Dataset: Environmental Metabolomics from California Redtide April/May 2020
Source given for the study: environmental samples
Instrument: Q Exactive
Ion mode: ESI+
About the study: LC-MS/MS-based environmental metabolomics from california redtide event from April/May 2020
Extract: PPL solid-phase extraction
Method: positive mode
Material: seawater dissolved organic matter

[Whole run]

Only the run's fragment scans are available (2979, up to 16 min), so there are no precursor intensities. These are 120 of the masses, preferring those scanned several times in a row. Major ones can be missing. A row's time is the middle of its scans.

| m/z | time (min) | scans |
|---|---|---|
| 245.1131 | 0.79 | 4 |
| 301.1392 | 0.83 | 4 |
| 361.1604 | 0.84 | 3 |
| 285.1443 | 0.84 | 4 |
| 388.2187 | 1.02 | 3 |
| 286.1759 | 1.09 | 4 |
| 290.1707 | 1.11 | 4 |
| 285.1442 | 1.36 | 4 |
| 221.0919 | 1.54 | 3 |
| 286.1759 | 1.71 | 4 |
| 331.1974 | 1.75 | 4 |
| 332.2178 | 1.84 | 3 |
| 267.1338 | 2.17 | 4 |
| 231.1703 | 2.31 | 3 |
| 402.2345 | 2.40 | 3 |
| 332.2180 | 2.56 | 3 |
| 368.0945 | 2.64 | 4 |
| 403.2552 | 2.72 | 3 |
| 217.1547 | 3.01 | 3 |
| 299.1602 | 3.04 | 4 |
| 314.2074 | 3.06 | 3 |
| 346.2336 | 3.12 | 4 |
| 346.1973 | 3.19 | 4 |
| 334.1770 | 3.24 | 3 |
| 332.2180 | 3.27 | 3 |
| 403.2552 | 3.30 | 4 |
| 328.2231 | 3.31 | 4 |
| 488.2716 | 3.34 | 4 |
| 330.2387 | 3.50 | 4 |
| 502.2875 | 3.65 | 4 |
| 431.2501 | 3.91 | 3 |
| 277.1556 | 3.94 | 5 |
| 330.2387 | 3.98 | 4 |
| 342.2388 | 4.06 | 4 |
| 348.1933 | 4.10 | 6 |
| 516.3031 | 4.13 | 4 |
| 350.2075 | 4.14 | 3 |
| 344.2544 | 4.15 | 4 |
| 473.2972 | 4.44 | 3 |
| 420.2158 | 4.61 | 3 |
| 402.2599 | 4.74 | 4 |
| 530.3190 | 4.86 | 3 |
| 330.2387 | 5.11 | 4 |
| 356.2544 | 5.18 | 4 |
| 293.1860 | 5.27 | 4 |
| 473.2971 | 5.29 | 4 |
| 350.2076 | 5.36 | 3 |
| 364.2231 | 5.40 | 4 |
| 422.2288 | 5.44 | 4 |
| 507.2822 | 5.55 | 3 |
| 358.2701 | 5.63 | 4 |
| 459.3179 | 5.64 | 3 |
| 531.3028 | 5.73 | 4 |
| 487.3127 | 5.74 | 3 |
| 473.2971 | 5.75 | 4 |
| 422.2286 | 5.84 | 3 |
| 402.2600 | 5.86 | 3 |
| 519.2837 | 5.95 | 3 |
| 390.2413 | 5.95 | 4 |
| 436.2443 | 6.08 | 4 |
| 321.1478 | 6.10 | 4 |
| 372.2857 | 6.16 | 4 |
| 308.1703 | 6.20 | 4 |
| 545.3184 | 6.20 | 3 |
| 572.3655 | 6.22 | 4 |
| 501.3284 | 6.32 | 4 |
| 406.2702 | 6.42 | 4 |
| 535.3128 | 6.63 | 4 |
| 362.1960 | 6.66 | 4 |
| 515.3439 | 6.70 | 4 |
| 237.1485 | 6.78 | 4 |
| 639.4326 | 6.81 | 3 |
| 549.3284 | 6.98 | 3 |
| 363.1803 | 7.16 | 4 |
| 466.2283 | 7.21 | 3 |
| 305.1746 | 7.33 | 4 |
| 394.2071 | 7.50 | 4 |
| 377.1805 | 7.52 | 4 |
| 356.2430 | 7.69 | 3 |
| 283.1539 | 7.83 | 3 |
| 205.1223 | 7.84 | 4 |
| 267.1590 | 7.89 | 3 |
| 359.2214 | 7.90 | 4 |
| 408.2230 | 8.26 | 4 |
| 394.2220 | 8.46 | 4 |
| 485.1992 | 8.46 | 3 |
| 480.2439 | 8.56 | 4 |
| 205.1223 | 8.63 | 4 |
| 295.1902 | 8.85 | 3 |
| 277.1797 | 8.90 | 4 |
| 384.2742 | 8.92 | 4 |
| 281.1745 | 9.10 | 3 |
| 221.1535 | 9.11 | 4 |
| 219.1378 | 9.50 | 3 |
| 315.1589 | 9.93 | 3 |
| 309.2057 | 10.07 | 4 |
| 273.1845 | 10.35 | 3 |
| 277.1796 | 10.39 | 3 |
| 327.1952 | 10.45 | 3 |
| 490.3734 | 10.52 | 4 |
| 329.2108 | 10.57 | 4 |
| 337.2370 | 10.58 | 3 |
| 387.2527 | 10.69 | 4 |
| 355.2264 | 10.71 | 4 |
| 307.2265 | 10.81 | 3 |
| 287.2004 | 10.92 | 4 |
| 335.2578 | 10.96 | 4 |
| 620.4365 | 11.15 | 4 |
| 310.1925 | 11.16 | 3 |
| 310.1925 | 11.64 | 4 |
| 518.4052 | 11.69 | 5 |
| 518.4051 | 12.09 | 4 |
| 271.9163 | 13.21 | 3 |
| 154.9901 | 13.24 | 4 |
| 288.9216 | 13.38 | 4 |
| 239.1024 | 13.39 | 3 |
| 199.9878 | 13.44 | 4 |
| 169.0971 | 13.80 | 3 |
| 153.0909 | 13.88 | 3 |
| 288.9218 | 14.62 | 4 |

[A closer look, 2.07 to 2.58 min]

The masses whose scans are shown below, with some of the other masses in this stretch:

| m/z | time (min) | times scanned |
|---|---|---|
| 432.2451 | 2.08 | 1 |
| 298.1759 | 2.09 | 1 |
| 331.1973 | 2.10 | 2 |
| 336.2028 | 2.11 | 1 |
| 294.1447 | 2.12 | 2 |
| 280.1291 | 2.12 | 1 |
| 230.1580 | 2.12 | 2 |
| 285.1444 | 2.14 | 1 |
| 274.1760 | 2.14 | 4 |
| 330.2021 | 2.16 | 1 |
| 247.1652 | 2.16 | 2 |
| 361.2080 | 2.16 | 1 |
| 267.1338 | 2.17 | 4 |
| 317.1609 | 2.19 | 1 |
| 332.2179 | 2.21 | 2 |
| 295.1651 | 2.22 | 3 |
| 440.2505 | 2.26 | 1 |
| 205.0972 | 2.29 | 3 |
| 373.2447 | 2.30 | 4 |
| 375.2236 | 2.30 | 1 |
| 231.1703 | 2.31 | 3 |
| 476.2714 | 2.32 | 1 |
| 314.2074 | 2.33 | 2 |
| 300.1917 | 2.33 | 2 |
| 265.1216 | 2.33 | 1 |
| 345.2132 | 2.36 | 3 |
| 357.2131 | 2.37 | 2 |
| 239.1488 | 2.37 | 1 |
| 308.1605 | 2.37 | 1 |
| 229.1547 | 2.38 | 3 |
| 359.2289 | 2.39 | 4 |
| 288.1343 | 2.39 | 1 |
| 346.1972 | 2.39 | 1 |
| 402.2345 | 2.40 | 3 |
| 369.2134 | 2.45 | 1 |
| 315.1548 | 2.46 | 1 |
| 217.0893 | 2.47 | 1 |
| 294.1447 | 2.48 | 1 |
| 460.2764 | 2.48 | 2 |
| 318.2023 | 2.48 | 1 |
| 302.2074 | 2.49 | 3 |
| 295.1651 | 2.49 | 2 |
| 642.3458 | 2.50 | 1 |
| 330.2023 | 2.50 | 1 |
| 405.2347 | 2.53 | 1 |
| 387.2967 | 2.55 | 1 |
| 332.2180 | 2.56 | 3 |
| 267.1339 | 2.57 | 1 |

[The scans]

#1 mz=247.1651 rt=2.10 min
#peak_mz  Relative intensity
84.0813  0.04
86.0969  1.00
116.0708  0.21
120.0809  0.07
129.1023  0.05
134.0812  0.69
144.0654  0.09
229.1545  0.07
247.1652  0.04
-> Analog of Leu-Glu (CC(C)CC(N)C(=O)NC(CCC(=O)O)C(=O)O); mass difference -13.9793, +H2 -O. So [M+H]+ of C11H22N2O4. Most simply a carbonyl reduced to CH2, position undetermined. Treat the relationship as a lead only.
Peaks: 247.1652 = C11H23N2O4+ precursor; 229.1545 = C11H21N2O3+ (H2O lost); 134.0812 = C5H12NO3+ (C6H11NO lost); 129.1023 = C6H13N2O+ (C5H10O3 lost); 116.0708 = C5H10NO2+ (C6H13NO2 lost); 86.0969 = C5H12N+ (C6H11NO4 lost); 84.0813 = C5H10N+ (C6H13NO4 lost)

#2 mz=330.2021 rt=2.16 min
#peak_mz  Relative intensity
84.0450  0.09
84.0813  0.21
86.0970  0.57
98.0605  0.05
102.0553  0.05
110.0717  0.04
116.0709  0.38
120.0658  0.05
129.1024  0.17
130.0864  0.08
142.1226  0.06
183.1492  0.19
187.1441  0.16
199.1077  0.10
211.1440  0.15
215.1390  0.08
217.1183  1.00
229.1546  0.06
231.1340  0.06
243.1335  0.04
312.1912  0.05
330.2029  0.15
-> Ion C15H28N3O5+, likely [M+H]+ of C15H27N3O5; structure open. Confidence 0.94. Class: Carboxylic acids and derivatives.
Peaks: 330.2029 = C15H28N3O5+ precursor; 312.1912 = C15H26N3O4+ (H2O lost); 231.1340 = C10H19N2O4+ (C5H9NO lost); 229.1546 = C11H21N2O3+ (C4H7NO2 lost); 217.1183 = C9H17N2O4+ (C6H11NO lost); 215.1390 = C10H19N2O3+ (C5H9NO2 lost); 211.1440 = C11H19N2O2+ (C4H9NO3 lost); 199.1077 = C9H15N2O3+ (C6H13NO2 lost); 187.1441 = C9H19N2O2+ (C6H9NO3 lost); 183.1492 = C10H19N2O+ (C5H9NO4 lost); 142.1226 = C8H16NO+ (C7H12N2O4 lost); 130.0864 = C6H12NO2+; 129.1024 = C6H13N2O+; 120.0658 = C4H10NO3+; 116.0709 = C5H10NO2+; 102.0553 = C4H8NO2+; 98.0605 = C5H8NO+; 86.0970 = C5H12N+; 84.0813 = C5H10N+; 84.0450 = C4H6NO+

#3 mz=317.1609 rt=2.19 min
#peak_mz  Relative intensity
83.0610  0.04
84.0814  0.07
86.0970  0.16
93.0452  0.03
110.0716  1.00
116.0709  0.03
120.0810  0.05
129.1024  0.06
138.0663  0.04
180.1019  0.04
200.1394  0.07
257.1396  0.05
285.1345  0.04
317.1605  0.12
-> Ion C16H21N4O3+, likely [M+H]+ of C16H20N4O3; structure open. Confidence 0.94. Class: Carboxylic acids and derivatives.
Ranked candidates for C16H20N4O3 [M+H]+: COC(=O)C(Cc1ccccc1)NC(=O)C(N)Cc1cnc[nH]1 (in silico): 12%; something else: 88%
Peaks: 317.1605 = C16H21N4O3+ precursor; 257.1396 = C14H17N4O+ (C2H4O2 lost); 180.1019 = C10H14NO2+ (C6H7N3O lost); 129.1024 = C6H13N2O+ (C10H8N2O2 lost); 120.0810 = C8H10N+ (C8H11N3O3 lost); 110.0716 = C5H8N3+; 86.0970 = C5H12N+; 84.0814 = C5H10N+; 83.0610 = C4H7N2+

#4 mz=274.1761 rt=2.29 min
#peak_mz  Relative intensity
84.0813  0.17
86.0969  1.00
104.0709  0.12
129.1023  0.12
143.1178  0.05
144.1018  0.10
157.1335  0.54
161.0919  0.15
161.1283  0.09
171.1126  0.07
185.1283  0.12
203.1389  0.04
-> Ion C12H24N3O4+, likely [M+H]+ of C12H23N3O4; structure open. Confidence 0.99. Class: Polypeptides.
Ranked candidates for C12H23N3O4 [M+H]+: Leu-Ala-Ala, CC(C)CC(N)C(=O)NC(C)C(=O)NC(C)C(=O)O: 16%; Ile-Ala-Ala, CCC(C)C(N)C(=O)NC(C)C(=O)NC(C)C(=O)O: 15%; something else: 69%
Peaks: 203.1389 = C9H19N2O3+ (C3H5NO lost); 185.1283 = C9H17N2O2+ (C3H7NO2 lost); 171.1126 = C8H15N2O2+ (C4H9NO2 lost); 161.1283 = C7H17N2O2+ (C5H7NO2 lost); 161.0919 = C6H13N2O3+ (C6H11NO lost); 157.1335 = C8H17N2O+ (C4H7NO3 lost); 144.1018 = C7H14NO2+ (C5H10N2O2 lost); 143.1178 = C7H15N2O+ (C5H9NO3 lost); 129.1023 = C6H13N2O+ (C6H11NO3 lost); 104.0709 = C4H10NO2+ (C8H14N2O2 lost); 86.0969 = C5H12N+ (C7H12N2O4 lost); 84.0813 = C5H10N+ (C7H14N2O4 lost)

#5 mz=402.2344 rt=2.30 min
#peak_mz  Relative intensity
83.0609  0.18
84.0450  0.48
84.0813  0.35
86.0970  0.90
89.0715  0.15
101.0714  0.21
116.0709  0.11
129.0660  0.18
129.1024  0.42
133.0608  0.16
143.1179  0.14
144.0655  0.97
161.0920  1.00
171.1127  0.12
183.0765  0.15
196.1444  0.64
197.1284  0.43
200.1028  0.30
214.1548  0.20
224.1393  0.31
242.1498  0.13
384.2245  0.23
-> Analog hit: glutaminylleucyllysine | CC(C)CC(NC(=O)C(N)CCC(N)=O)C(=O)NC(CCCCN)C(=O)O | [M+H]+ | delta +13.9793 | +O -H2. That gives C17H31N5O6 ([M+H]+). The scaffold is a hypothesis.
Peaks: 384.2245 = C17H30N5O5+ (H2O lost); 242.1498 = C11H20N3O3+ (C6H12N2O3 lost); 224.1393 = C11H18N3O2+ (C6H14N2O4 lost); 214.1548 = C10H20N3O2+ (C7H12N2O4 lost); 197.1284 = C10H17N2O2+; 196.1444 = C10H18N3O+; 161.0920 = C6H13N2O3+; 144.0655 = C6H10NO3+; 129.1024 = C6H13N2O+; 129.0660 = C5H9N2O2+; 116.0709 = C5H10NO2+; 101.0714 = C4H9N2O+; 86.0970 = C5H12N+; 84.0813 = C5H10N+; 84.0450 = C4H6NO+; 83.0609 = C4H7N2+

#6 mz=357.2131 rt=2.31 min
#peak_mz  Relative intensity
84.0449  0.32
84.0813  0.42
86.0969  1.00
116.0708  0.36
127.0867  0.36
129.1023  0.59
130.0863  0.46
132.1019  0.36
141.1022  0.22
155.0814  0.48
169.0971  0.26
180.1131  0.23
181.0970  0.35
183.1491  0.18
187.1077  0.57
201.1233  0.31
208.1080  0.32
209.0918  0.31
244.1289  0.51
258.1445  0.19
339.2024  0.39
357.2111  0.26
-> Ion C16H29N4O5+, likely [M+H]+ of C16H28N4O5; structure open. Confidence 0.96.
Ranked candidates for C16H28N4O5 [M+H]+: Gln-Pro-Ile, CCC(C)C(NC(=O)C1CCCN1C(=O)C(N)CCC(N)=O)C(=O)O: 10%; something else: 90%
Peaks: 357.2111 = C16H29N4O5+ precursor; 339.2024 = C16H27N4O4+ (H2O lost); 258.1445 = C11H20N3O4+ (C5H9NO lost); 244.1289 = C10H18N3O4+ (C6H11NO lost); 209.0918 = C10H13N2O3+ (C6H16N2O2 lost); 208.1080 = C10H14N3O2+ (C6H15NO3 lost); 201.1233 = C9H17N2O3+ (C7H12N2O2 lost); 187.1077 = C8H15N2O3+ (C8H14N2O2 lost); 183.1491 = C10H19N2O+ (C6H10N2O4 lost); 181.0970 = C9H13N2O2+ (C7H16N2O3 lost); 180.1131 = C9H14N3O+ (C7H15NO4 lost); 169.0971 = C8H13N2O2+ (C8H16N2O3 lost); 155.0814 = C7H11N2O2+; 141.1022 = C7H13N2O+; 132.1019 = C6H14NO2+; 130.0863 = C6H12NO2+; 129.1023 = C6H13N2O+; 127.0867 = C6H11N2O+; 116.0708 = C5H10NO2+; 86.0969 = C5H12N+; 84.0813 = C5H10N+; 84.0449 = C4H6NO+

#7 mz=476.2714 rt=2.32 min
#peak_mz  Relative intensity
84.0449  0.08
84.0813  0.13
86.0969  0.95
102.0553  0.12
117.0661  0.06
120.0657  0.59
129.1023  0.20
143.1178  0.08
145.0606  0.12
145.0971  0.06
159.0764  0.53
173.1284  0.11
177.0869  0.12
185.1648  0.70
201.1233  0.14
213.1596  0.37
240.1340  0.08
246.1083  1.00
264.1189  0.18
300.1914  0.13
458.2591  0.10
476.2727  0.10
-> Ion C20H38N5O8+, likely [M+H]+ of C20H37N5O8; structure open. Confidence 0.98. Class: Polypeptides.
Peaks: 476.2727 = C20H38N5O8+ precursor; 300.1914 = C14H26N3O4+ (C6H12N2O4 lost); 264.1189 = C9H18N3O6+; 246.1083 = C9H16N3O5+; 240.1340 = C11H18N3O3+; 213.1596 = C11H21N2O2+; 201.1233 = C9H17N2O3+; 185.1648 = C10H21N2O+; 177.0869 = C6H13N2O4+; 173.1284 = C8H17N2O2+; 159.0764 = C6H11N2O3+; 145.0971 = C6H13N2O2+; 145.0606 = C5H9N2O3+; 143.1178 = C7H15N2O+; 129.1023 = C6H13N2O+; 120.0657 = C4H10NO3+; 117.0661 = C4H9N2O2+; 102.0553 = C4H8NO2+; 86.0969 = C5H12N+; 84.0813 = C5H10N+; 84.0449 = C4H6NO+

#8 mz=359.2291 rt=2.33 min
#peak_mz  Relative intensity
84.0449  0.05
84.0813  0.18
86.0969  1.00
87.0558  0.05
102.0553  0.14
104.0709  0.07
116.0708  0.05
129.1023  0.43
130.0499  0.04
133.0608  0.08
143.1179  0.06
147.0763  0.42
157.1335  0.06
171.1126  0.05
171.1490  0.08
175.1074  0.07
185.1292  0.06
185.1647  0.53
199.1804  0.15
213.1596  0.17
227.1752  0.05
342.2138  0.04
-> Ion C16H31N4O5+, likely [M+H]+ of C16H30N4O5; structure open. Confidence 0.93. Class: Polypeptides.
Peaks: 227.1752 = C12H23N2O2+ (C4H8N2O3 lost); 213.1596 = C11H21N2O2+ (C5H10N2O3 lost); 199.1804 = C11H23N2O+ (C5H8N2O4 lost); 185.1647 = C10H21N2O+ (C6H10N2O4 lost); 185.1292 = C9H17N2O2+ (C7H14N2O3 lost); 175.1074 = C7H15N2O3+ (C9H16N2O2 lost); 171.1490 = C9H19N2O+ (C7H12N2O4 lost); 171.1126 = C8H15N2O2+ (C8H16N2O3 lost); 157.1335 = C8H17N2O+; 147.0763 = C5H11N2O3+; 143.1179 = C7H15N2O+; 133.0608 = C4H9N2O3+; 129.1023 = C6H13N2O+; 116.0708 = C5H10NO2+; 104.0709 = C4H10NO2+; 102.0553 = C4H8NO2+; 87.0558 = C3H7N2O+; 86.0969 = C5H12N+; 84.0813 = C5H10N+; 84.0449 = C4H6NO+

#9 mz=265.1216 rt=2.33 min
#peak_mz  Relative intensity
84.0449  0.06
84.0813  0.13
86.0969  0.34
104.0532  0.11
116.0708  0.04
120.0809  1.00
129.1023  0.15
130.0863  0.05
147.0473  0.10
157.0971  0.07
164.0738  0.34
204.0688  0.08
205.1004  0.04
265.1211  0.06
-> Ion C10H21N2O4S+, likely [M+H]+ of C10H20N2O4S; structure open. Confidence 0.96. Class: Carboxylic acids and derivatives.
Peaks: 265.1211 = C10H21N2O4S+ precursor; 204.0688 = C8H14NO3S+ (C2H7NO lost); 164.0738 = C6H14NO2S+ (C4H7NO2 lost); 157.0971 = C7H13N2O2+ (C3H8O2S lost); 147.0473 = C6H11O2S+ (C4H10N2O2 lost); 130.0863 = C6H12NO2+ (C4H9NO2S lost); 129.1023 = C6H13N2O+ (C4H8O3S lost); 120.0809 = C8H10N+; 104.0532 = C4H10NS+ (C6H11NO4 lost); 86.0969 = C5H12N+ (C5H9NO4S lost); 84.0813 = C5H10N+ (C5H11NO4S lost); 84.0449 = C4H6NO+ (C6H15NO3S lost)

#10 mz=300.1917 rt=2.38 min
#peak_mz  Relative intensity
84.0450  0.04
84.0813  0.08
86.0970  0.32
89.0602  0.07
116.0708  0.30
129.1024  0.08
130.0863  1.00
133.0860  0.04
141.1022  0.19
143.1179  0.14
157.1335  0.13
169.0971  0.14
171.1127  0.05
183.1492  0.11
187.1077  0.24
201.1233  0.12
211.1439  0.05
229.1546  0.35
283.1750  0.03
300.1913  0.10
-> Ion C14H26N3O4+, likely [M+H]+ of C14H25N3O4; structure open. Confidence 0.96.
Peaks: 300.1913 = C14H26N3O4+ precursor; 229.1546 = C11H21N2O3+ (C3H5NO lost); 211.1439 = C11H19N2O2+ (C3H7NO2 lost); 201.1233 = C9H17N2O3+ (C5H9NO lost); 187.1077 = C8H15N2O3+ (C6H11NO lost); 183.1492 = C10H19N2O+ (C4H7NO3 lost); 171.1127 = C8H15N2O2+ (C6H11NO2 lost); 169.0971 = C8H13N2O2+ (C6H13NO2 lost); 157.1335 = C8H17N2O+ (C6H9NO3 lost); 143.1179 = C7H15N2O+ (C7H11NO3 lost); 141.1022 = C7H13N2O+ (C7H13NO3 lost); 130.0863 = C6H12NO2+ (C8H14N2O2 lost); 129.1024 = C6H13N2O+ (C8H13NO3 lost); 116.0708 = C5H10NO2+ (C9H16N2O2 lost); 86.0970 = C5H12N+; 84.0813 = C5H10N+

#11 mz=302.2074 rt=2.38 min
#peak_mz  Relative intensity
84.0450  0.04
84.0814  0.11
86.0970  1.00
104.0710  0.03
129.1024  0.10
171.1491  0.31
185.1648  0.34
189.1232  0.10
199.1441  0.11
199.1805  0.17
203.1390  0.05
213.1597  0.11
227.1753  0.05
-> Ion C14H28N3O4+, likely [M+H]+ of C14H27N3O4; structure open. Confidence 0.98. Class: Polypeptides.
Peaks: 227.1753 = C12H23N2O2+ (C2H5NO2 lost); 213.1597 = C11H21N2O2+ (C3H7NO2 lost); 203.1390 = C9H19N2O3+ (C5H9NO lost); 199.1805 = C11H23N2O+ (C3H5NO3 lost); 199.1441 = C10H19N2O2+ (C4H9NO2 lost); 189.1232 = C8H17N2O3+ (C6H11NO lost); 185.1648 = C10H21N2O+ (C4H7NO3 lost); 171.1491 = C9H19N2O+ (C5H9NO3 lost); 129.1024 = C6H13N2O+ (C8H15NO3 lost); 86.0970 = C5H12N+; 84.0814 = C5H10N+; 84.0450 = C4H6NO+

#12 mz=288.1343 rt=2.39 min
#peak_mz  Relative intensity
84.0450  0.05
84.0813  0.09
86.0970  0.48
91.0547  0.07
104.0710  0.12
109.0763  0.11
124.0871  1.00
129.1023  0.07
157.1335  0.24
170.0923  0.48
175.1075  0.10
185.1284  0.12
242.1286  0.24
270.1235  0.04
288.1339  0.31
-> The ion is C15H18N3O3+. Confidence 0.99. Class: Carboxylic acids and derivatives.
Peaks: 288.1339 = C15H18N3O3+ precursor; 270.1235 = C15H16N3O2+ (H2O lost); 242.1286 = C14H16N3O+ (CH2O2 lost); 170.0923 = C7H12N3O2+ (C8H6O lost); 129.1023 = C6H13N2O+ (C9H5NO2 lost); 124.0871 = C6H10N3+ (C9H8O3 lost); 109.0763 = C6H9N2+ (C9H9NO3 lost); 104.0710 = C4H10NO2+ (C11H8N2O lost); 91.0547 = C7H7+ (C8H11N3O3 lost); 86.0970 = C5H12N+; 84.0813 = C5H10N+; 84.0450 = C4H6NO+

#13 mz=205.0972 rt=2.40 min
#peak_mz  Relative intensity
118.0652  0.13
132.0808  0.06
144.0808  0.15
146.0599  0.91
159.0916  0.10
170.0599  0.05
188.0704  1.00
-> [M+H]+, C11H12N2O2, NC(Cc1c[nH]c2ccccc12)C(=O)O, Tryptophan [level 2] Alternative with the same formula: O=C(O)CNCc1c[nH]c2ccccc12. Compound class: Organoheterocyclic compounds / Indoles and derivatives.
Peaks: 188.0704 = C11H10NO2+ (NH3 lost); 170.0599 = C11H8NO+ (H2O + NH3 lost); 159.0916 = C10H11N2+ (CH2O2 lost); 146.0599 = C9H8NO+ (C2H5NO lost); 144.0808 = C10H10N+ (CH3NO2 lost); 132.0808 = C9H10N+ (C2H3NO2 lost); 118.0652 = C8H8N+ (C3H5NO2 lost)

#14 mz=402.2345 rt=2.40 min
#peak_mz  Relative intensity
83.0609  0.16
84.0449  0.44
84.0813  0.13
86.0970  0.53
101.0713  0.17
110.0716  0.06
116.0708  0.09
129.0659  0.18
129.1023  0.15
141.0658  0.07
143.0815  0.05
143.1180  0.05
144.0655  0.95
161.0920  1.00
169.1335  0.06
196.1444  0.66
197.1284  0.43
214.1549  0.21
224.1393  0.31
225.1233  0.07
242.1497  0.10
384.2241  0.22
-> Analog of glutaminylleucyllysine (CC(C)CC(NC(=O)C(N)CCC(N)=O)C(=O)NC(CCCCN)C(=O)O); mass difference +13.9793, +O -H2. Formula C17H31N5O6, [M+H]+. The scaffold is a hypothesis.
Peaks: 384.2241 = C17H30N5O5+ (H2O lost); 242.1497 = C11H20N3O3+ (C6H12N2O3 lost); 225.1233 = C11H17N2O3+ (C6H15N3O3 lost); 224.1393 = C11H18N3O2+ (C6H14N2O4 lost); 214.1549 = C10H20N3O2+ (C7H12N2O4 lost); 197.1284 = C10H17N2O2+; 196.1444 = C10H18N3O+; 169.1335 = C9H17N2O+; 161.0920 = C6H13N2O3+; 144.0655 = C6H10NO3+; 143.0815 = C6H11N2O2+; 141.0658 = C6H9N2O2+; 129.1023 = C6H13N2O+; 129.0659 = C5H9N2O2+; 116.0708 = C5H10NO2+; 110.0716 = C5H8N3+; 101.0713 = C4H9N2O+; 86.0970 = C5H12N+; 84.0813 = C5H10N+; 84.0449 = C4H6NO+; 83.0609 = C4H7N2+

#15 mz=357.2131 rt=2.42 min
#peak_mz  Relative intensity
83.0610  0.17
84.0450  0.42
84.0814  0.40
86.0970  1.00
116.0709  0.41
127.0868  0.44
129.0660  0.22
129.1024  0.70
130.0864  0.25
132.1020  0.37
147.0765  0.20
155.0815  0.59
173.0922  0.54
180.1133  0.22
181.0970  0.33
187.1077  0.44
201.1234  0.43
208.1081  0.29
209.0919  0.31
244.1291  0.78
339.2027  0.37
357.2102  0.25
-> Ion C16H29N4O5+, likely [M+H]+ of C16H28N4O5; structure open. Confidence 0.96.
Ranked candidates for C16H28N4O5 [M+H]+: Gln-Pro-Ile, CCC(C)C(NC(=O)C1CCCN1C(=O)C(N)CCC(N)=O)C(=O)O: 10%; something else: 90%
Peaks: 357.2102 = C16H29N4O5+ precursor; 339.2027 = C16H27N4O4+ (H2O lost); 244.1291 = C10H18N3O4+ (C6H11NO lost); 209.0919 = C10H13N2O3+ (C6H16N2O2 lost); 208.1081 = C10H14N3O2+ (C6H15NO3 lost); 201.1234 = C9H17N2O3+ (C7H12N2O2 lost); 187.1077 = C8H15N2O3+ (C8H14N2O2 lost); 181.0970 = C9H13N2O2+ (C7H16N2O3 lost); 180.1133 = C9H14N3O+ (C7H15NO4 lost); 173.0922 = C7H13N2O3+ (C9H16N2O2 lost); 155.0815 = C7H11N2O2+; 147.0765 = C5H11N2O3+; 132.1020 = C6H14NO2+; 130.0864 = C6H12NO2+; 129.1024 = C6H13N2O+; 129.0660 = C5H9N2O2+; 127.0868 = C6H11N2O+; 116.0709 = C5H10NO2+; 86.0970 = C5H12N+; 84.0814 = C5H10N+; 84.0450 = C4H6NO+; 83.0610 = C4H7N2+

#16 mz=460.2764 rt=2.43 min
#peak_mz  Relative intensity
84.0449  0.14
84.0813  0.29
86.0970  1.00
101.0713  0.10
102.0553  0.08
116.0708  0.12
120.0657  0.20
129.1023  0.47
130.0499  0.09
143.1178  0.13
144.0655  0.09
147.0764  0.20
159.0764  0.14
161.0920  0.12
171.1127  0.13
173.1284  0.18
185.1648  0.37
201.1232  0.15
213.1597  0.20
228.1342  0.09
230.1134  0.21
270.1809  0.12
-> Ion C20H38N5O7+, likely [M+H]+ of C20H37N5O7; structure open. Confidence 0.97.
Peaks: 270.1809 = C13H24N3O3+ (C7H14N2O4 lost); 230.1134 = C9H16N3O4+; 228.1342 = C10H18N3O3+; 213.1597 = C11H21N2O2+; 201.1232 = C9H17N2O3+; 185.1648 = C10H21N2O+; 173.1284 = C8H17N2O2+; 171.1127 = C8H15N2O2+; 161.0920 = C6H13N2O3+; 159.0764 = C6H11N2O3+; 147.0764 = C5H11N2O3+; 144.0655 = C6H10NO3+; 143.1178 = C7H15N2O+; 130.0499 = C5H8NO3+; 129.1023 = C6H13N2O+; 120.0657 = C4H10NO3+; 116.0708 = C5H10NO2+; 102.0553 = C4H8NO2+; 101.0713 = C4H9N2O+; 86.0970 = C5H12N+; 84.0813 = C5H10N+; 84.0449 = C4H6NO+

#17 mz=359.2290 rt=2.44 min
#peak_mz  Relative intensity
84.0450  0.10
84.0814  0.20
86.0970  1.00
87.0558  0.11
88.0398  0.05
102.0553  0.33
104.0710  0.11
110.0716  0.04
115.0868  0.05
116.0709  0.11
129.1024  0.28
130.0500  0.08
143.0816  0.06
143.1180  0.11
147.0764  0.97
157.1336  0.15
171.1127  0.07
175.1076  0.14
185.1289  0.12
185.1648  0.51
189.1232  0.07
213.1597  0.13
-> Ion C16H31N4O5+, likely [M+H]+ of C16H30N4O5; structure open. Confidence 0.93. Class: Polypeptides.
Peaks: 213.1597 = C11H21N2O2+ (C5H10N2O3 lost); 189.1232 = C8H17N2O3+ (C8H14N2O2 lost); 185.1648 = C10H21N2O+ (C6H10N2O4 lost); 185.1289 = C9H17N2O2+ (C7H14N2O3 lost); 175.1076 = C7H15N2O3+ (C9H16N2O2 lost); 171.1127 = C8H15N2O2+ (C8H16N2O3 lost); 157.1336 = C8H17N2O+; 147.0764 = C5H11N2O3+; 143.1180 = C7H15N2O+; 143.0816 = C6H11N2O2+; 130.0500 = C5H8NO3+; 129.1024 = C6H13N2O+; 116.0709 = C5H10NO2+; 115.0868 = C5H11N2O+; 110.0716 = C5H8N3+; 104.0710 = C4H10NO2+; 102.0553 = C4H8NO2+; 88.0398 = C3H6NO2+; 87.0558 = C3H7N2O+; 86.0970 = C5H12N+; 84.0814 = C5H10N+; 84.0450 = C4H6NO+

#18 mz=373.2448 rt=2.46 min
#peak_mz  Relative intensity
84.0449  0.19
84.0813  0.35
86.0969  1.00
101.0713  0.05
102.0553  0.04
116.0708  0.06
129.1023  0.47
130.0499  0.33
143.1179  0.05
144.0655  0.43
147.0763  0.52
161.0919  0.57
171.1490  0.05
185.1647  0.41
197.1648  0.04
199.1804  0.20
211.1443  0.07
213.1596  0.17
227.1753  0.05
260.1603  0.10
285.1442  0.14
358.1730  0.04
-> Ion C17H33N4O5+, likely [M+H]+ of C17H32N4O5; structure open. Confidence 0.98.
Peaks: 285.1442 = C13H21N2O5+ (C4H12N2 lost); 260.1603 = C11H22N3O4+ (C6H11NO lost); 227.1753 = C12H23N2O2+ (C5H10N2O3 lost); 213.1596 = C11H21N2O2+ (C6H12N2O3 lost); 211.1443 = C11H19N2O2+ (C6H14N2O3 lost); 199.1804 = C11H23N2O+ (C6H10N2O4 lost); 185.1647 = C10H21N2O+ (C7H12N2O4 lost); 171.1490 = C9H19N2O+; 161.0919 = C6H13N2O3+; 147.0763 = C5H11N2O3+; 144.0655 = C6H10NO3+; 143.1179 = C7H15N2O+; 130.0499 = C5H8NO3+; 129.1023 = C6H13N2O+; 116.0708 = C5H10NO2+; 101.0713 = C4H9N2O+; 86.0969 = C5H12N+; 84.0813 = C5H10N+; 84.0449 = C4H6NO+

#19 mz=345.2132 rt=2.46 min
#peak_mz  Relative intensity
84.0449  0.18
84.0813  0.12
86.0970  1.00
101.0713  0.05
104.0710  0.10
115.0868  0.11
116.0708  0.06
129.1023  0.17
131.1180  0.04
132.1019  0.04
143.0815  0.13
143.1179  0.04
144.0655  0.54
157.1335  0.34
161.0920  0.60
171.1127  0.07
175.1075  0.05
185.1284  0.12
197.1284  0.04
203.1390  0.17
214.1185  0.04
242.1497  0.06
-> Ion C15H29N4O5+, likely [M+H]+ of C15H28N4O5; structure open. Confidence 0.93.
Peaks: 242.1497 = C11H20N3O3+ (C4H9NO2 lost); 214.1185 = C9H16N3O3+ (C6H13NO2 lost); 203.1390 = C9H19N2O3+ (C6H10N2O2 lost); 185.1284 = C9H17N2O2+ (C6H12N2O3 lost); 175.1075 = C7H15N2O3+ (C8H14N2O2 lost); 171.1127 = C8H15N2O2+ (C7H14N2O3 lost); 161.0920 = C6H13N2O3+ (C9H16N2O2 lost); 157.1335 = C8H17N2O+ (C7H12N2O4 lost); 144.0655 = C6H10NO3+; 143.1179 = C7H15N2O+; 143.0815 = C6H11N2O2+; 132.1019 = C6H14NO2+; 131.1180 = C6H15N2O+; 129.1023 = C6H13N2O+; 116.0708 = C5H10NO2+; 115.0868 = C5H11N2O+; 104.0710 = C4H10NO2+; 101.0713 = C4H9N2O+; 86.0970 = C5H12N+; 84.0813 = C5H10N+; 84.0449 = C4H6NO+

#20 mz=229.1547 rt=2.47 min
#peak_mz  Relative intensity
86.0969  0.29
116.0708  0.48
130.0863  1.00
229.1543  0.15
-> The ion is C11H21N2O3+. Confidence 1.00. Class: Carboxylic acids and derivatives.
Peaks: 229.1543 = C11H21N2O3+ precursor; 130.0863 = C6H12NO2+ (C5H9NO lost); 116.0708 = C5H10NO2+ (C6H11NO lost); 86.0969 = C5H12N+ (C6H9NO3 lost)

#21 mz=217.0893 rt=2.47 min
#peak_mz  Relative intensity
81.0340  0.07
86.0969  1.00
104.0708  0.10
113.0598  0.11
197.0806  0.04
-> Low-mass fragments fit 113.0598 C6H9O2+, 81.0340 C5H5O+.

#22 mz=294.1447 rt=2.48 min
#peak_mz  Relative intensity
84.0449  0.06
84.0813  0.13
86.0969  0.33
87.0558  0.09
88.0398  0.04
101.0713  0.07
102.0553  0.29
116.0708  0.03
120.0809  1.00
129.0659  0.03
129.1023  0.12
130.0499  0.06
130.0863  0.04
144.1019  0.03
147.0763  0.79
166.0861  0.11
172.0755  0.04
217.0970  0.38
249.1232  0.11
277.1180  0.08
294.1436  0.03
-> C14H19N3O4, [M+H]+: Phe-Gln or an isomer (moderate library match). NC(=O)CCC(NC(=O)C(N)Cc1ccccc1)C(=O)O. Class: Carboxylic acids and derivatives.
Peaks: 294.1436 = C14H20N3O4+ precursor; 277.1180 = C14H17N2O4+ (NH3 lost); 249.1232 = C13H17N2O3+ (CH3NO lost); 147.0763 = C5H11N2O3+ (C9H9NO lost); 130.0863 = C6H12NO2+ (C8H8N2O2 lost); 130.0499 = C5H8NO3+ (C9H12N2O lost); 129.1023 = C6H13N2O+ (C8H7NO3 lost); 120.0809 = C8H10N+ (C6H10N2O4 lost); 101.0713 = C4H9N2O+ (C10H11NO3 lost); 86.0969 = C5H12N+; 84.0813 = C5H10N+; 84.0449 = C4H6NO+

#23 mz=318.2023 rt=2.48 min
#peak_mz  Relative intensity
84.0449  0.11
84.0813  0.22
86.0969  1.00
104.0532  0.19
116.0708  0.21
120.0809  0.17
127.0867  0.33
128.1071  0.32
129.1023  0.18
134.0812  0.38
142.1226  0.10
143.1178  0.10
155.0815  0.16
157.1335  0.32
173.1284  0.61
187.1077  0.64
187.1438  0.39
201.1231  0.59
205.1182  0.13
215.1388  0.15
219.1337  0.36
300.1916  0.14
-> Tentative composition C14H28N3O5+. Confidence 0.84.
Ranked candidates for C14H27N3O5 [M+H]+: Ser-Ile-Val, CCC(C)C(NC(=O)C(N)CO)C(=O)NC(C(=O)O)C(C)C: 19%; Ser-Leu-Val, CC(C)CC(NC(=O)C(N)CO)C(=O)NC(C(=O)O)C(C)C: 9%; Leu-Ser-Val, CC(C)CC(N)C(=O)NC(CO)C(=O)NC(C(=O)O)C(C)C: 8%; CCCCC(NC(=O)C(N)CO)C(=O)NC(C(=O)O)C(C)C: 4%; Ile-Ser-Val, CCC(C)C(N)C(=O)NC(CO)C(=O)NC(C(=O)O)C(C)C: 3%; something else: 57%
Peaks: 300.1916 = C14H26N3O4+ (H2O lost); 219.1337 = C9H19N2O4+ (C5H9NO lost); 215.1388 = C10H19N2O3+ (C4H9NO2 lost); 205.1182 = C8H17N2O4+ (C6H11NO lost); 201.1231 = C9H17N2O3+ (C5H11NO2 lost); 187.1438 = C9H19N2O2+ (C5H9NO3 lost); 187.1077 = C8H15N2O3+ (C6H13NO2 lost); 173.1284 = C8H17N2O2+ (C6H11NO3 lost); 157.1335 = C8H17N2O+ (C6H11NO4 lost); 155.0815 = C7H11N2O2+ (C7H17NO3 lost); 143.1178 = C7H15N2O+ (C7H13NO4 lost); 142.1226 = C8H16NO+ (C6H12N2O4 lost); 134.0812 = C5H12NO3+ (C9H16N2O2 lost); 129.1023 = C6H13N2O+ (C8H15NO4 lost); 128.1071 = C7H14NO+ (C7H14N2O4 lost); 127.0867 = C6H11N2O+ (C8H17NO4 lost); 120.0809 = C8H10N+; 116.0708 = C5H10NO2+; 86.0969 = C5H12N+; 84.0813 = C5H10N+; 84.0449 = C4H6NO+

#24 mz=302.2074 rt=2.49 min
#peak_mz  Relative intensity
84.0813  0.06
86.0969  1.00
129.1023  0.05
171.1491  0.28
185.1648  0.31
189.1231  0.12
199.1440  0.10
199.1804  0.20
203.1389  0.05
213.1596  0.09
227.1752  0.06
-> Ion C14H28N3O4+, likely [M+H]+ of C14H27N3O4; structure open. Confidence 0.99. Class: Polypeptides.
Peaks: 227.1752 = C12H23N2O2+ (C2H5NO2 lost); 213.1596 = C11H21N2O2+ (C3H7NO2 lost); 203.1389 = C9H19N2O3+ (C5H9NO lost); 199.1804 = C11H23N2O+ (C3H5NO3 lost); 199.1440 = C10H19N2O2+ (C4H9NO2 lost); 189.1231 = C8H17N2O3+ (C6H11NO lost); 185.1648 = C10H21N2O+ (C4H7NO3 lost); 171.1491 = C9H19N2O+ (C5H9NO3 lost); 129.1023 = C6H13N2O+ (C8H15NO3 lost); 86.0969 = C5H12N+; 84.0813 = C5H10N+

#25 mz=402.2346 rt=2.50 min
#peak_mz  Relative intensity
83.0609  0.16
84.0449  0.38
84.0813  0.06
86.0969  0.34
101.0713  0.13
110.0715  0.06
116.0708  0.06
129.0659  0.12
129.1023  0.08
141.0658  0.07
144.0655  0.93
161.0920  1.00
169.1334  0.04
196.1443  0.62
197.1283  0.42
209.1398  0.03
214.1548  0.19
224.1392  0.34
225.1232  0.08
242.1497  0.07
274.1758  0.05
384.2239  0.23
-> Ion C17H32N5O6+, likely [M+H]+ of C17H31N5O6; structure open. Confidence 1.00. Class: Polypeptides.
Ranked candidates for C17H31N5O6 [M+H]+: COC(=O)C(CCC(N)=O)NC(=O)C(CC(C)C)NC(=O)C(N)CCC(N)=O (in silico): 19%; something else: 81%
Peaks: 384.2239 = C17H30N5O5+ (H2O lost); 274.1758 = C12H24N3O4+ (C5H8N2O2 lost); 242.1497 = C11H20N3O3+ (C6H12N2O3 lost); 225.1232 = C11H17N2O3+ (C6H15N3O3 lost); 224.1392 = C11H18N3O2+ (C6H14N2O4 lost); 214.1548 = C10H20N3O2+ (C7H12N2O4 lost); 197.1283 = C10H17N2O2+; 196.1443 = C10H18N3O+; 169.1334 = C9H17N2O+; 161.0920 = C6H13N2O3+; 144.0655 = C6H10NO3+; 141.0658 = C6H9N2O2+; 129.1023 = C6H13N2O+; 129.0659 = C5H9N2O2+; 116.0708 = C5H10NO2+; 110.0715 = C5H8N3+; 101.0713 = C4H9N2O+; 86.0969 = C5H12N+; 84.0813 = C5H10N+; 84.0449 = C4H6NO+; 83.0609 = C4H7N2+

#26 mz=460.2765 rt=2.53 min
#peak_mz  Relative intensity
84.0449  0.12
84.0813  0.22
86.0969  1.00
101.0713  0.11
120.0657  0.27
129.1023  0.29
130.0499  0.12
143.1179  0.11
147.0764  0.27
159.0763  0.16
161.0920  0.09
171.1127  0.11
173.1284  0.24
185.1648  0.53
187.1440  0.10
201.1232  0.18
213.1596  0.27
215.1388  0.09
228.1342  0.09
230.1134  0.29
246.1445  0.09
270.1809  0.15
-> Ion C20H38N5O7+, likely [M+H]+ of C20H37N5O7; structure open. Confidence 0.97.
Peaks: 270.1809 = C13H24N3O3+ (C7H14N2O4 lost); 246.1445 = C10H20N3O4+; 230.1134 = C9H16N3O4+; 228.1342 = C10H18N3O3+; 215.1388 = C10H19N2O3+; 213.1596 = C11H21N2O2+; 201.1232 = C9H17N2O3+; 187.1440 = C9H19N2O2+; 185.1648 = C10H21N2O+; 173.1284 = C8H17N2O2+; 171.1127 = C8H15N2O2+; 161.0920 = C6H13N2O3+; 159.0763 = C6H11N2O3+; 147.0764 = C5H11N2O3+; 143.1179 = C7H15N2O+; 130.0499 = C5H8NO3+; 129.1023 = C6H13N2O+; 120.0657 = C4H10NO3+; 101.0713 = C4H9N2O+; 86.0969 = C5H12N+; 84.0813 = C5H10N+; 84.0449 = C4H6NO+

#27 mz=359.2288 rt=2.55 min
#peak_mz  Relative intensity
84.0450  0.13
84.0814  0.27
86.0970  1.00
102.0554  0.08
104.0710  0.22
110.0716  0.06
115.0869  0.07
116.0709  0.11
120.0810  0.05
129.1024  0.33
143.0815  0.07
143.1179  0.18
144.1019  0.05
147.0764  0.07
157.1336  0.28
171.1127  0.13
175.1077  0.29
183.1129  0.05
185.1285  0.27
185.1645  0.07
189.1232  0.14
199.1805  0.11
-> Ion C16H31N4O5+, likely [M+H]+ of C16H30N4O5; structure open. Confidence 0.90. Class: Polypeptides.
Peaks: 199.1805 = C11H23N2O+ (C5H8N2O4 lost); 189.1232 = C8H17N2O3+ (C8H14N2O2 lost); 185.1645 = C10H21N2O+ (C6H10N2O4 lost); 185.1285 = C9H17N2O2+ (C7H14N2O3 lost); 183.1129 = C9H15N2O2+ (C7H16N2O3 lost); 175.1077 = C7H15N2O3+ (C9H16N2O2 lost); 171.1127 = C8H15N2O2+ (C8H16N2O3 lost); 157.1336 = C8H17N2O+; 147.0764 = C5H11N2O3+; 144.1019 = C7H14NO2+; 143.1179 = C7H15N2O+; 143.0815 = C6H11N2O2+; 129.1024 = C6H13N2O+; 120.0810 = C8H10N+; 116.0709 = C5H10NO2+; 115.0869 = C5H11N2O+; 110.0716 = C5H8N3+; 104.0710 = C4H10NO2+; 102.0554 = C4H8NO2+; 86.0970 = C5H12N+; 84.0814 = C5H10N+; 84.0450 = C4H6NO+

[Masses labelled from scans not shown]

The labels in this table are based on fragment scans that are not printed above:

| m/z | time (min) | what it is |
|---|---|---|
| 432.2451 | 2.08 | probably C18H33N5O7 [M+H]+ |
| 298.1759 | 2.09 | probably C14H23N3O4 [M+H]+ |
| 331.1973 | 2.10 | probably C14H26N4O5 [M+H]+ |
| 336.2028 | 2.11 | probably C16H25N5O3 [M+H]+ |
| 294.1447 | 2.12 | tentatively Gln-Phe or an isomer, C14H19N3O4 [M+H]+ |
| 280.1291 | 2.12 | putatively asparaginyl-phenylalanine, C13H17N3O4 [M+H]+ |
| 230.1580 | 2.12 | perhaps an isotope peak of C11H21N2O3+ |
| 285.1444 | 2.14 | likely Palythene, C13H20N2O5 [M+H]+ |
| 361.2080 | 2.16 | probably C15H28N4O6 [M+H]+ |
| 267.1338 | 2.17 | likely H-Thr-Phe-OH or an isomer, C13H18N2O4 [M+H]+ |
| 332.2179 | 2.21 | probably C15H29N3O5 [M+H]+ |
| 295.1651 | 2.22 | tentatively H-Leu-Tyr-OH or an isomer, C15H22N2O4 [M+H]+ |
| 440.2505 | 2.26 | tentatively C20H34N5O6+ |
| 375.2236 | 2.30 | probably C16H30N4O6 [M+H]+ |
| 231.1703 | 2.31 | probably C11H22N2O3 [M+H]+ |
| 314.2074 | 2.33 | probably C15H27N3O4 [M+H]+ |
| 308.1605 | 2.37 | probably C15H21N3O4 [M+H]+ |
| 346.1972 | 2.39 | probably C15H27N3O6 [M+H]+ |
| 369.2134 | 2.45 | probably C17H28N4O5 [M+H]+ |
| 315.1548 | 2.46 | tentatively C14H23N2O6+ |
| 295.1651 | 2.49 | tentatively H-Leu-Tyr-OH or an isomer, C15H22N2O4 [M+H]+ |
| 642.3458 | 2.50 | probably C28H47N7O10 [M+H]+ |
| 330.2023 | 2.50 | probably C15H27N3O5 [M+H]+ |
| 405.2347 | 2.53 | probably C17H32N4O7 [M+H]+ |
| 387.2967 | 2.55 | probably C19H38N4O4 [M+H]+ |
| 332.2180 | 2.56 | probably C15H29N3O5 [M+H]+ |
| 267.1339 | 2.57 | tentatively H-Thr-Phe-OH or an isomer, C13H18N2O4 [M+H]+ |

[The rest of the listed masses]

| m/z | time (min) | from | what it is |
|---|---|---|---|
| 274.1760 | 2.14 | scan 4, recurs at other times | probably C12H23N3O4 [M+H]+ (perhaps background, or a peak's tail) |
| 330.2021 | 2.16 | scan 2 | probably C15H27N3O5 [M+H]+ |
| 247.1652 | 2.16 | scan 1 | probably C11H22N2O4 [M+H]+ |
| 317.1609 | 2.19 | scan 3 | probably C16H20N4O3 [M+H]+ |
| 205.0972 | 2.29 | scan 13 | putatively Tryptophan or an isomer, C11H12N2O2 [M+H]+ |
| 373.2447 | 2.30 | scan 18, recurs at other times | probably C17H32N4O5 [M+H]+ (perhaps background, or a peak's tail) |
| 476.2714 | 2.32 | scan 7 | probably C20H37N5O8 [M+H]+ |
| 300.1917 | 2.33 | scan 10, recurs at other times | probably C14H25N3O4 [M+H]+ (perhaps background, or a peak's tail) |
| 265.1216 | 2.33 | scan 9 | probably C10H20N2O4S [M+H]+ |
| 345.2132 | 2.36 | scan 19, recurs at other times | probably C15H28N4O5 [M+H]+ (perhaps background, or a peak's tail) |
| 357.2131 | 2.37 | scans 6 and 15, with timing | probably [M+H-H2O]+ of the molecule that gives 375.2236 (C16H30N4O6) |
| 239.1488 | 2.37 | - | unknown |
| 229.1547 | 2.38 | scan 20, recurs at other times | C11H21N2O3+ (perhaps background, or a peak's tail) |
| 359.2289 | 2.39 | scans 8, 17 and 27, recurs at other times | probably C16H30N4O5 [M+H]+ (perhaps background, or a peak's tail) |
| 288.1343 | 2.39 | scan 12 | C15H18N3O3+ |
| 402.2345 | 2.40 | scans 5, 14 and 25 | probably C17H31N5O6 [M+H]+ |
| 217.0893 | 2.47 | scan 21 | unknown |
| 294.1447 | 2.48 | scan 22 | tentatively Phe-Gln or an isomer, C14H19N3O4 [M+H]+ |
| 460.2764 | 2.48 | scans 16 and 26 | probably C20H37N5O7 [M+H]+ |
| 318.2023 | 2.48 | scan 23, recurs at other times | tentatively C14H28N3O5+ (perhaps background, or a peak's tail) |
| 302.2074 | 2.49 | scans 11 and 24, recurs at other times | probably C14H27N3O4 [M+H]+ (perhaps background, or a peak's tail) |

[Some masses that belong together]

- At 2.30 min, 2 masses probably come from one molecule, C16H30N4O6: 375.2236 [M+H]+ and 357.2131 [M+H-H2O]+.